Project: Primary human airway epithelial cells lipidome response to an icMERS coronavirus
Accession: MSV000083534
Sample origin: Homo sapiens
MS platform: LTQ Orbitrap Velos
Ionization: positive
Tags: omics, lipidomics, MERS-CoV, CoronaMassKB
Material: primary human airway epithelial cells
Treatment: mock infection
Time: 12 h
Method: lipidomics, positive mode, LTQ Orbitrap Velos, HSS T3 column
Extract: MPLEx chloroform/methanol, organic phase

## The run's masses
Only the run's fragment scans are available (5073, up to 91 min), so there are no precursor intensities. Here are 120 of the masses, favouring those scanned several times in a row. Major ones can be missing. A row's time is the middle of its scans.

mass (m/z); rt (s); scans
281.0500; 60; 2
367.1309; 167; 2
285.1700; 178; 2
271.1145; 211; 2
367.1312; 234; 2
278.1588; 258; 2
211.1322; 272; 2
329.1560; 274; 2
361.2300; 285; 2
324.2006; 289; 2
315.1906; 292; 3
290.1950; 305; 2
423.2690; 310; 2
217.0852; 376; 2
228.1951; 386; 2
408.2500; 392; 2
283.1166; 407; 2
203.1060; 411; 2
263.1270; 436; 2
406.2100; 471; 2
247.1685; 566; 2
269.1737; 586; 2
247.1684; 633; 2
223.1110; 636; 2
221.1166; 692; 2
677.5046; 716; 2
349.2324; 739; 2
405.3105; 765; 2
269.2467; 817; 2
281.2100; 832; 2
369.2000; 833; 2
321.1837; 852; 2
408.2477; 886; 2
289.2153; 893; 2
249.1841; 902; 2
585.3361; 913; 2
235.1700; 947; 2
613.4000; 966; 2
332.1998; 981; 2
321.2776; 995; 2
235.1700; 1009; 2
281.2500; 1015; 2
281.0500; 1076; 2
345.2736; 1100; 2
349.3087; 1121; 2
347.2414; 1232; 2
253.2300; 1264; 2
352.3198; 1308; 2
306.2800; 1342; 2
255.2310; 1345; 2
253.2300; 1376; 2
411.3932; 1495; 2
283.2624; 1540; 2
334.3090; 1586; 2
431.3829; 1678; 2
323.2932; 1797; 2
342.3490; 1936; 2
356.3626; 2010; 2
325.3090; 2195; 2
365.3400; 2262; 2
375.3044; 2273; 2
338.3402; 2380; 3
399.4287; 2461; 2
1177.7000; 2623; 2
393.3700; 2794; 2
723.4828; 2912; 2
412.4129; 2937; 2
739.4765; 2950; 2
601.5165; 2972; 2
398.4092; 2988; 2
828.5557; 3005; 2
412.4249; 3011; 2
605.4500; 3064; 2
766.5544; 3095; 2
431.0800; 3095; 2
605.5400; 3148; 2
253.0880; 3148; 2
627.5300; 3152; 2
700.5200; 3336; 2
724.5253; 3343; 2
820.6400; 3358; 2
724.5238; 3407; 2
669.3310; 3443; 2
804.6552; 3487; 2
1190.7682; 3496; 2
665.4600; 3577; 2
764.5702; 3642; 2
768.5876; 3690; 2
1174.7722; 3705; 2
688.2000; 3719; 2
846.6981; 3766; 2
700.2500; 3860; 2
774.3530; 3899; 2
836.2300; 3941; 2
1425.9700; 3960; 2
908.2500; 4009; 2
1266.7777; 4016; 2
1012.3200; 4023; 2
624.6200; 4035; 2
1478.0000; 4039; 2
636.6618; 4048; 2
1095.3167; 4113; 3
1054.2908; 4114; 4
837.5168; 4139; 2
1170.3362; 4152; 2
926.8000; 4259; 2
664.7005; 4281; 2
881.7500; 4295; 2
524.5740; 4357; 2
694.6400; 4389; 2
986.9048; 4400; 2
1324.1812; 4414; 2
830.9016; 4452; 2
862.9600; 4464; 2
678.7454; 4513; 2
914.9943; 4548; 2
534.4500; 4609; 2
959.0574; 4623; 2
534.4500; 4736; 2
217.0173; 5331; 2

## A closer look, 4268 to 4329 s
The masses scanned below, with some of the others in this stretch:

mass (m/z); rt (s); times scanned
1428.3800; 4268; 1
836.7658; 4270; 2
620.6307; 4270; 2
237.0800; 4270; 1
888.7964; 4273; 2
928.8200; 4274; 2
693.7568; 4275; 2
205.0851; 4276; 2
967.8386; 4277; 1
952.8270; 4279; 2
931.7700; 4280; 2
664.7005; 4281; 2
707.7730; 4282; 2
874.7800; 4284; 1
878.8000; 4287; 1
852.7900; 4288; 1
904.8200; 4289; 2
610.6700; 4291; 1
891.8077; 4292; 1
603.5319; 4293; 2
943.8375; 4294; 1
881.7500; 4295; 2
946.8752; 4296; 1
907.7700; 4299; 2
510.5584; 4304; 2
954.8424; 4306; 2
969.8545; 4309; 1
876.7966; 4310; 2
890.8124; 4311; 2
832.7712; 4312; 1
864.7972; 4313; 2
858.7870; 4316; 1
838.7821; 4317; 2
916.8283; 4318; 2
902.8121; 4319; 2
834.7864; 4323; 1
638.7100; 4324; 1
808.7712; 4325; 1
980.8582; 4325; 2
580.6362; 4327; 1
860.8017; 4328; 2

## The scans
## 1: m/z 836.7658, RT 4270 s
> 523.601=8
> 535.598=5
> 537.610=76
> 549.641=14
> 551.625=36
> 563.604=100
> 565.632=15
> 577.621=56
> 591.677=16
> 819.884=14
Composition C52H102NO6+; not identified further. This scan alone may not settle the call.

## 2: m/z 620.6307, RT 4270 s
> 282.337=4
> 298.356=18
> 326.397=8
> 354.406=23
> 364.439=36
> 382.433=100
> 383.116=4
Composition C41H82NO2+; not identified further. This scan alone may not settle the call. Some main peaks are unassigned, so the spectrum may be mixed.

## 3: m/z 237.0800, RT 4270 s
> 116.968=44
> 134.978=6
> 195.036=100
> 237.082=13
Reads as inorganic or metal-containing ion.

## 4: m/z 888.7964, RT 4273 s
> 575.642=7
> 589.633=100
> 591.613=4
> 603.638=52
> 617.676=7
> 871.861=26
Composition C56H106NO6+; not identified further. This scan alone may not settle the call.

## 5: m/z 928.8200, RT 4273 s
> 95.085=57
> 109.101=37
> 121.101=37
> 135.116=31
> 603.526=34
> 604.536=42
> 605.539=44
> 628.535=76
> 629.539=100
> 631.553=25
Best ion formula, uncertain: C59H108NO6+. What was isolated is the M+2 isotope of that ion.

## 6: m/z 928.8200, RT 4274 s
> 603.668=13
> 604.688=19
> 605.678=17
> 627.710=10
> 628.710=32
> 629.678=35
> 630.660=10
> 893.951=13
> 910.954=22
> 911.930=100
Best ion formula, uncertain: C59H108NO6+. What was isolated is the M+2 isotope of that ion.

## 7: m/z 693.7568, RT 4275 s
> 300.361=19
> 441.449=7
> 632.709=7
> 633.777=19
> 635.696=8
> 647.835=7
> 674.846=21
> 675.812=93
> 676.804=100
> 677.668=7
Reads as inorganic or metal-containing ion.

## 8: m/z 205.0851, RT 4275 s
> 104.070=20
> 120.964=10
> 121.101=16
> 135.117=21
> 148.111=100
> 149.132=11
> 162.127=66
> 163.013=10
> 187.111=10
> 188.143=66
No formula scored well. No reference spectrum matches.

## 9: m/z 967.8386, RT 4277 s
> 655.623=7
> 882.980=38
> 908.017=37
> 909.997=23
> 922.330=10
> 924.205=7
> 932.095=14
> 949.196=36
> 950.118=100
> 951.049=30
Best ion formula, uncertain: C61H111N2O6+. Another ion of the same compound would help confirm this.

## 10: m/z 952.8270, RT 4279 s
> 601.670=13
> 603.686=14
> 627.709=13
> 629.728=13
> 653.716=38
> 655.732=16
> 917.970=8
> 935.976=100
Best ion formula, uncertain: C61H110NO6+.

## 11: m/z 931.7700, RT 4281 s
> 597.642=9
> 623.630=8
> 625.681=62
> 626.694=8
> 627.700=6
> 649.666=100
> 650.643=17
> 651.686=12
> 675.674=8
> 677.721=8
Best ion formula, uncertain: C61H103O6+.
Fragment ions:
m/z 649.666 C47H85+
m/z 623.630 C41H83O3+

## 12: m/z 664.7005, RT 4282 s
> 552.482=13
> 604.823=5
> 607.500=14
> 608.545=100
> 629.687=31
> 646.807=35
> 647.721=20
Reads as inorganic or metal-containing ion.

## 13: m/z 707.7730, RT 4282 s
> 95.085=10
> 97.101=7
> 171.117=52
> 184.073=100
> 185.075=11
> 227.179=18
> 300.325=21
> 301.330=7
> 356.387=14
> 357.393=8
Small ions: 171.117 C13H15+, 97.101 C7H13+, 95.085 C7H11+. No formula scored well. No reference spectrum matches.

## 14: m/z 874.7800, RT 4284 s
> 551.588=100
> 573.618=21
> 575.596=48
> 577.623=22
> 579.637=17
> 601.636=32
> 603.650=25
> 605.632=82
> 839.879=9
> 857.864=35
Best ion formula, uncertain: C55H104NO6+. This scan alone may not settle the call.

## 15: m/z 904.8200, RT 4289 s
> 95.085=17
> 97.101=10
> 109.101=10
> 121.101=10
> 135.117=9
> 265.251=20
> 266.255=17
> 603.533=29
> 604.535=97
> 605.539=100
Small ions: 135.117 C10H15+, 121.101 C9H13+, 109.101 C8H13+, 97.101 C7H13+, 95.085 C7H11+. No formula scored well. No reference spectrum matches.

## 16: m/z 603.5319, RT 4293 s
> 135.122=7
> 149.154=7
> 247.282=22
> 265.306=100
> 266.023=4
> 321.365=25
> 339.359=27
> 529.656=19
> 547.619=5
Best ion formula, uncertain: C39H71O4+. Some main peaks are unassigned, so the spectrum may be mixed.

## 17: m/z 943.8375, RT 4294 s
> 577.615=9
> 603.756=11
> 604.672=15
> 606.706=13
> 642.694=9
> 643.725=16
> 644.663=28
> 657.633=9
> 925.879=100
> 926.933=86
Best ion formula, uncertain: C59H111N2O6+. Another ion of the same compound would help confirm this.

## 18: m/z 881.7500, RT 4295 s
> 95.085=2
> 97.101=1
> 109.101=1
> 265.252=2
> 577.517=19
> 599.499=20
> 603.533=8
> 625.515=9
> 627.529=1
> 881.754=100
Likely formula C55H102O6 ([M+Na]+, ion C55H102NaO6+). Class: Glycerolipids.
Fragment ions:
m/z 881.754 C55H102NaO6+ (precursor)
m/z 627.529 C39H72NaO4+
m/z 625.515 C39H70NaO4+
m/z 265.252 C18H33O+
m/z 109.101 C8H13+
m/z 97.101 C7H13+
m/z 95.085 C7H11+

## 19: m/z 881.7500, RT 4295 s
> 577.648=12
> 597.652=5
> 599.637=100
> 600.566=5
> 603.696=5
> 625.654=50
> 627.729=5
Composition C55H102NaO6+; not identified further. This scan alone may not settle the call.

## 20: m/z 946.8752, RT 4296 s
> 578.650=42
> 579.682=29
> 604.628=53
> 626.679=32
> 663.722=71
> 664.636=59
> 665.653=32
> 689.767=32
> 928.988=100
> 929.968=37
Best ion formula, uncertain: C60H116NO6+.

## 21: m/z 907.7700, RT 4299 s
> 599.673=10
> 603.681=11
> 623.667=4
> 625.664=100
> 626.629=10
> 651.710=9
Best ion formula, uncertain: C59H103O6+.
Fragment ions:
m/z 625.664 C45H85+
m/z 623.667 C42H87O2+
m/z 603.681 C43H87+

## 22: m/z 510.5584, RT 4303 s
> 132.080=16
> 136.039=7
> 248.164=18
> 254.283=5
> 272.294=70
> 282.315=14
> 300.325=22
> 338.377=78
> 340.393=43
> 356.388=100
Likely formula C34H72NO ([M]+, ion C34H72NO+).
Fragment ions:
m/z 356.388 C23H50NO+
m/z 340.393 C23H50N+
m/z 338.377 C23H48N+
m/z 300.325 C19H42NO+
m/z 282.315 C19H40N+
m/z 272.294 C17H38NO+
m/z 254.283 C17H36N+
Ranked candidates for C34H72NO [M]+:
CCCCCCCCCCCCCCCCC[N+](CCO)(CCCC)CCCCCCCCCCC (in silico): 14%
none of these: 86%

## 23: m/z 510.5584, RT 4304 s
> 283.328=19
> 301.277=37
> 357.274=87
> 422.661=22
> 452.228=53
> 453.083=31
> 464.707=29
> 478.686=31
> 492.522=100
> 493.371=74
Composition C34H72NO+; not identified further. This scan alone may not settle the call.

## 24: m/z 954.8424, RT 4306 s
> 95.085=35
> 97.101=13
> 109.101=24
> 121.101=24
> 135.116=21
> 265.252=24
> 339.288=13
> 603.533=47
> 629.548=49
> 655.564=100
[M+NH4]+ of TG 58:5, C61H108O6 (rule-based lipid annotation). Sum composition; the individual chains are not resolved.
Fragment ions:
m/z 655.564 C43H75O4+
m/z 629.548 C41H73O4+
m/z 603.533 C39H71O4+
m/z 339.288 C21H39O3+
m/z 265.252 C18H33O+
m/z 135.116 C10H15+
m/z 121.101 C9H13+
m/z 109.101 C8H13+
m/z 97.101 C7H13+
m/z 95.085 C7H11+

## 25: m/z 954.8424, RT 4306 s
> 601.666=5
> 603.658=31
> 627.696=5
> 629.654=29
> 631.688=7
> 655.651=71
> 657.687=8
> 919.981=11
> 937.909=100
Best ion formula, uncertain: C61H112NO6+.

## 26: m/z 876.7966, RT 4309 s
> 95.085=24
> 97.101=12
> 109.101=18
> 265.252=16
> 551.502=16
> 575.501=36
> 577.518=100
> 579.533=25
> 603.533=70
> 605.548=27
[M+NH4]+ of TG 52:2, C55H102O6 (rule-based lipid annotation). Sum composition; the individual chains are not resolved.
Fragment ions:
m/z 605.548 C39H73O4+
m/z 603.533 C39H71O4+
m/z 579.533 C37H71O4+
m/z 577.518 C37H69O4+
m/z 575.501 C37H67O4+
m/z 551.502 C35H67O4+
m/z 265.252 C18H33O+
m/z 109.101 C8H13+
m/z 97.101 C7H13+
m/z 95.085 C7H11+

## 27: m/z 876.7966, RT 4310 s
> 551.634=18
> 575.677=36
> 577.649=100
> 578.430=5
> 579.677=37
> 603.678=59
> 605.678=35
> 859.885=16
Composition C55H106NO6+; not identified further. Class: Glycerolipids. This scan alone may not settle the call.
Fragment ions:
m/z 603.678 C43H87+

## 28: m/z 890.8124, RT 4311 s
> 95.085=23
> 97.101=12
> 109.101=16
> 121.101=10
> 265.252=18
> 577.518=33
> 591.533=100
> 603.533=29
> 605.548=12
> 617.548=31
Level 3: TG 53:2 | C56H104O6 | [M+NH4]+. Only the total of carbons and double bonds is known.
Fragment ions:
m/z 617.548 C40H73O4+
m/z 605.548 C39H73O4+
m/z 603.533 C39H71O4+
m/z 591.533 C38H71O4+
m/z 577.518 C37H69O4+
m/z 265.252 C18H33O+
m/z 121.101 C9H13+
m/z 109.101 C8H13+
m/z 97.101 C7H13+
m/z 95.085 C7H11+

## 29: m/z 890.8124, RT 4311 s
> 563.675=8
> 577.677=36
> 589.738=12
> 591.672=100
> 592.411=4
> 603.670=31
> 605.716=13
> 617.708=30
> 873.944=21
Best ion formula, uncertain: C56H108NO6+.

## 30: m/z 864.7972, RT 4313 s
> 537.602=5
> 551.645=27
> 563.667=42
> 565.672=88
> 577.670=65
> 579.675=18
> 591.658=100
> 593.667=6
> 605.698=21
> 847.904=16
Best ion formula, uncertain: C54H106NO6+.

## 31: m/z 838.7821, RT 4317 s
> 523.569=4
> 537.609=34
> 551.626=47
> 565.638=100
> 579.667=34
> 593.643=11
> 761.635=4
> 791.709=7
Best ion formula, uncertain: C52H104NO6+.

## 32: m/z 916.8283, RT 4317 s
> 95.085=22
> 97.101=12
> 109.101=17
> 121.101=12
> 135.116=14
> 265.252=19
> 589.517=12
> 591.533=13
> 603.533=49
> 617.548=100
Level 3: TG 55:3 | C58H106O6 | [M+NH4]+. Only the total of carbons and double bonds is known.
Fragment ions:
m/z 617.548 C40H73O4+
m/z 603.533 C39H71O4+
m/z 591.533 C38H71O4+
m/z 589.517 C38H69O4+
m/z 265.252 C18H33O+
m/z 135.116 C10H15+
m/z 121.101 C9H13+
m/z 109.101 C8H13+
m/z 97.101 C7H13+
m/z 95.085 C7H11+

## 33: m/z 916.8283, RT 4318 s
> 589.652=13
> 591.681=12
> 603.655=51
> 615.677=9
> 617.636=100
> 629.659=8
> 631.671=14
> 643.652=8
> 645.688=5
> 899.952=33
Best ion formula, uncertain: C58H110NO6+.

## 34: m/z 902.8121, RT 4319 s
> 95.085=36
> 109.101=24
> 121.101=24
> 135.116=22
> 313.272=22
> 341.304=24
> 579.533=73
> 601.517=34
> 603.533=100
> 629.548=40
[M+NH4]+ of TG 54:3, C57H104O6 (rule-based lipid annotation). Sum composition; the individual chains are not resolved.
Fragment ions:
m/z 629.548 C41H73O4+
m/z 603.533 C39H71O4+
m/z 601.517 C39H69O4+
m/z 579.533 C37H71O4+
m/z 341.304 C21H41O3+
m/z 313.272 C19H37O3+
m/z 135.116 C10H15+
m/z 121.101 C9H13+
m/z 109.101 C8H13+
m/z 95.085 C7H11+

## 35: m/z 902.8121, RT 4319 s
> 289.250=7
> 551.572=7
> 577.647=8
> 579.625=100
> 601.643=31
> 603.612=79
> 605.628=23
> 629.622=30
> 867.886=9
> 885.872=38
Best ion formula, uncertain: C57H108NO6+.

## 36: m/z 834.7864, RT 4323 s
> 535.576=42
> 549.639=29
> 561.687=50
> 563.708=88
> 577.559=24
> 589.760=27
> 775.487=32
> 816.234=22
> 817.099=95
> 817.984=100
Best ion formula, uncertain: C53H104NO5+.

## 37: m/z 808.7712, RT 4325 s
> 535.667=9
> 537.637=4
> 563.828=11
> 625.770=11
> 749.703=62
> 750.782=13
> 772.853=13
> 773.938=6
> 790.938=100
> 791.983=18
Best ion formula, uncertain: C51H102NO5+.

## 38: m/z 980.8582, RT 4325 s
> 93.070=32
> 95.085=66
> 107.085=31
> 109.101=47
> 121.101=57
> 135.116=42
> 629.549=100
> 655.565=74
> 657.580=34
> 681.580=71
triacylglycerol; TG 60:6; C63H110O6; [M+NH4]+.
Fragment ions:
m/z 681.580 C45H77O4+
m/z 657.580 C43H77O4+
m/z 655.565 C43H75O4+
m/z 629.549 C41H73O4+
m/z 135.116 C10H15+
m/z 121.101 C9H13+
m/z 109.101 C8H13+
m/z 107.085 C8H11+
m/z 95.085 C7H11+
m/z 93.070 C7H9+

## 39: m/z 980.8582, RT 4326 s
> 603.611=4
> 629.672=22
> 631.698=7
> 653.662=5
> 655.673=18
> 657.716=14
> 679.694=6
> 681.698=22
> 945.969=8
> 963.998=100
Best ion formula, uncertain: C63H114NO6+. This scan alone may not settle the call. Some main peaks are unassigned, so the spectrum may be mixed.

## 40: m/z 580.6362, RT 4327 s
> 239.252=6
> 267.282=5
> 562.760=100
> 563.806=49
Reads as inorganic or metal-containing ion. This scan alone may not settle the call.

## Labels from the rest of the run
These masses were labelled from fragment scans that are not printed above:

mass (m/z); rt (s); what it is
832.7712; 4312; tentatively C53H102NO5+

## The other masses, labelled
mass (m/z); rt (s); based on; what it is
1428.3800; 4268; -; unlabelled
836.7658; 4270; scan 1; probably C52H102NO6+
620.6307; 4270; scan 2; probably C41H82NO2+ (the spectrum may be mixed)
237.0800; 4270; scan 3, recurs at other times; probably an inorganic or metal-containing ion (perhaps background, or a peak's tail)
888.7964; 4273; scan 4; probably C56H106NO6+
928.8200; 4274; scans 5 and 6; perhaps an isotope peak of C59H108NO6+
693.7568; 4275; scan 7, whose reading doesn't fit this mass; unlabelled
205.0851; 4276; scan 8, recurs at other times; unlabelled (perhaps background, or a peak's tail)
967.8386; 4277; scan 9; tentatively C61H111N2O6+
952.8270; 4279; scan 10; tentatively C61H110NO6+
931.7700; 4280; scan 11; tentatively C61H103O6+
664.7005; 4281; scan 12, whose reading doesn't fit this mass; unlabelled
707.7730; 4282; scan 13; unlabelled
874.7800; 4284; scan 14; tentatively C55H104NO6+
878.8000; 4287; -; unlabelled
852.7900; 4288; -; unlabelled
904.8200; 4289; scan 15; unlabelled
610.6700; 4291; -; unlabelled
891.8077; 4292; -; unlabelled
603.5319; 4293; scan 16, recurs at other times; tentatively C39H71O4+ (the spectrum may be mixed) (perhaps background, or a peak's tail)
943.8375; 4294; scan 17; tentatively C59H111N2O6+
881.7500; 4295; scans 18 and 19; probably C55H102O6 [M+Na]+
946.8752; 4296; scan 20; tentatively C60H116NO6+
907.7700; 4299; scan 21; tentatively C59H103O6+
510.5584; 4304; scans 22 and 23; probably C34H72NO [M]+
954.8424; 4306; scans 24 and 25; TG 58:5, C61H108O6 [M+NH4]+
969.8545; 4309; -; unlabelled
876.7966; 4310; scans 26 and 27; TG 52:2, C55H102O6 [M+NH4]+
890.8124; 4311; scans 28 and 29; TG 53:2, C56H104O6 [M+NH4]+
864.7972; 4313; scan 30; tentatively C54H106NO6+
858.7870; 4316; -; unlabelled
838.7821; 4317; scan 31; tentatively C52H104NO6+
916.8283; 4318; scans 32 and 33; TG 55:3, C58H106O6 [M+NH4]+
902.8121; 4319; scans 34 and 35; TG 54:3, C57H104O6 [M+NH4]+
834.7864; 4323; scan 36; tentatively C53H104NO5+
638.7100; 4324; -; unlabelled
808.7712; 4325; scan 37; tentatively C51H102NO5+
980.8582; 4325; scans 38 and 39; TG 60:6, C63H110O6 [M+NH4]+
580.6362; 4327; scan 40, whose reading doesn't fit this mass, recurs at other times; unlabelled (perhaps background, or a peak's tail)
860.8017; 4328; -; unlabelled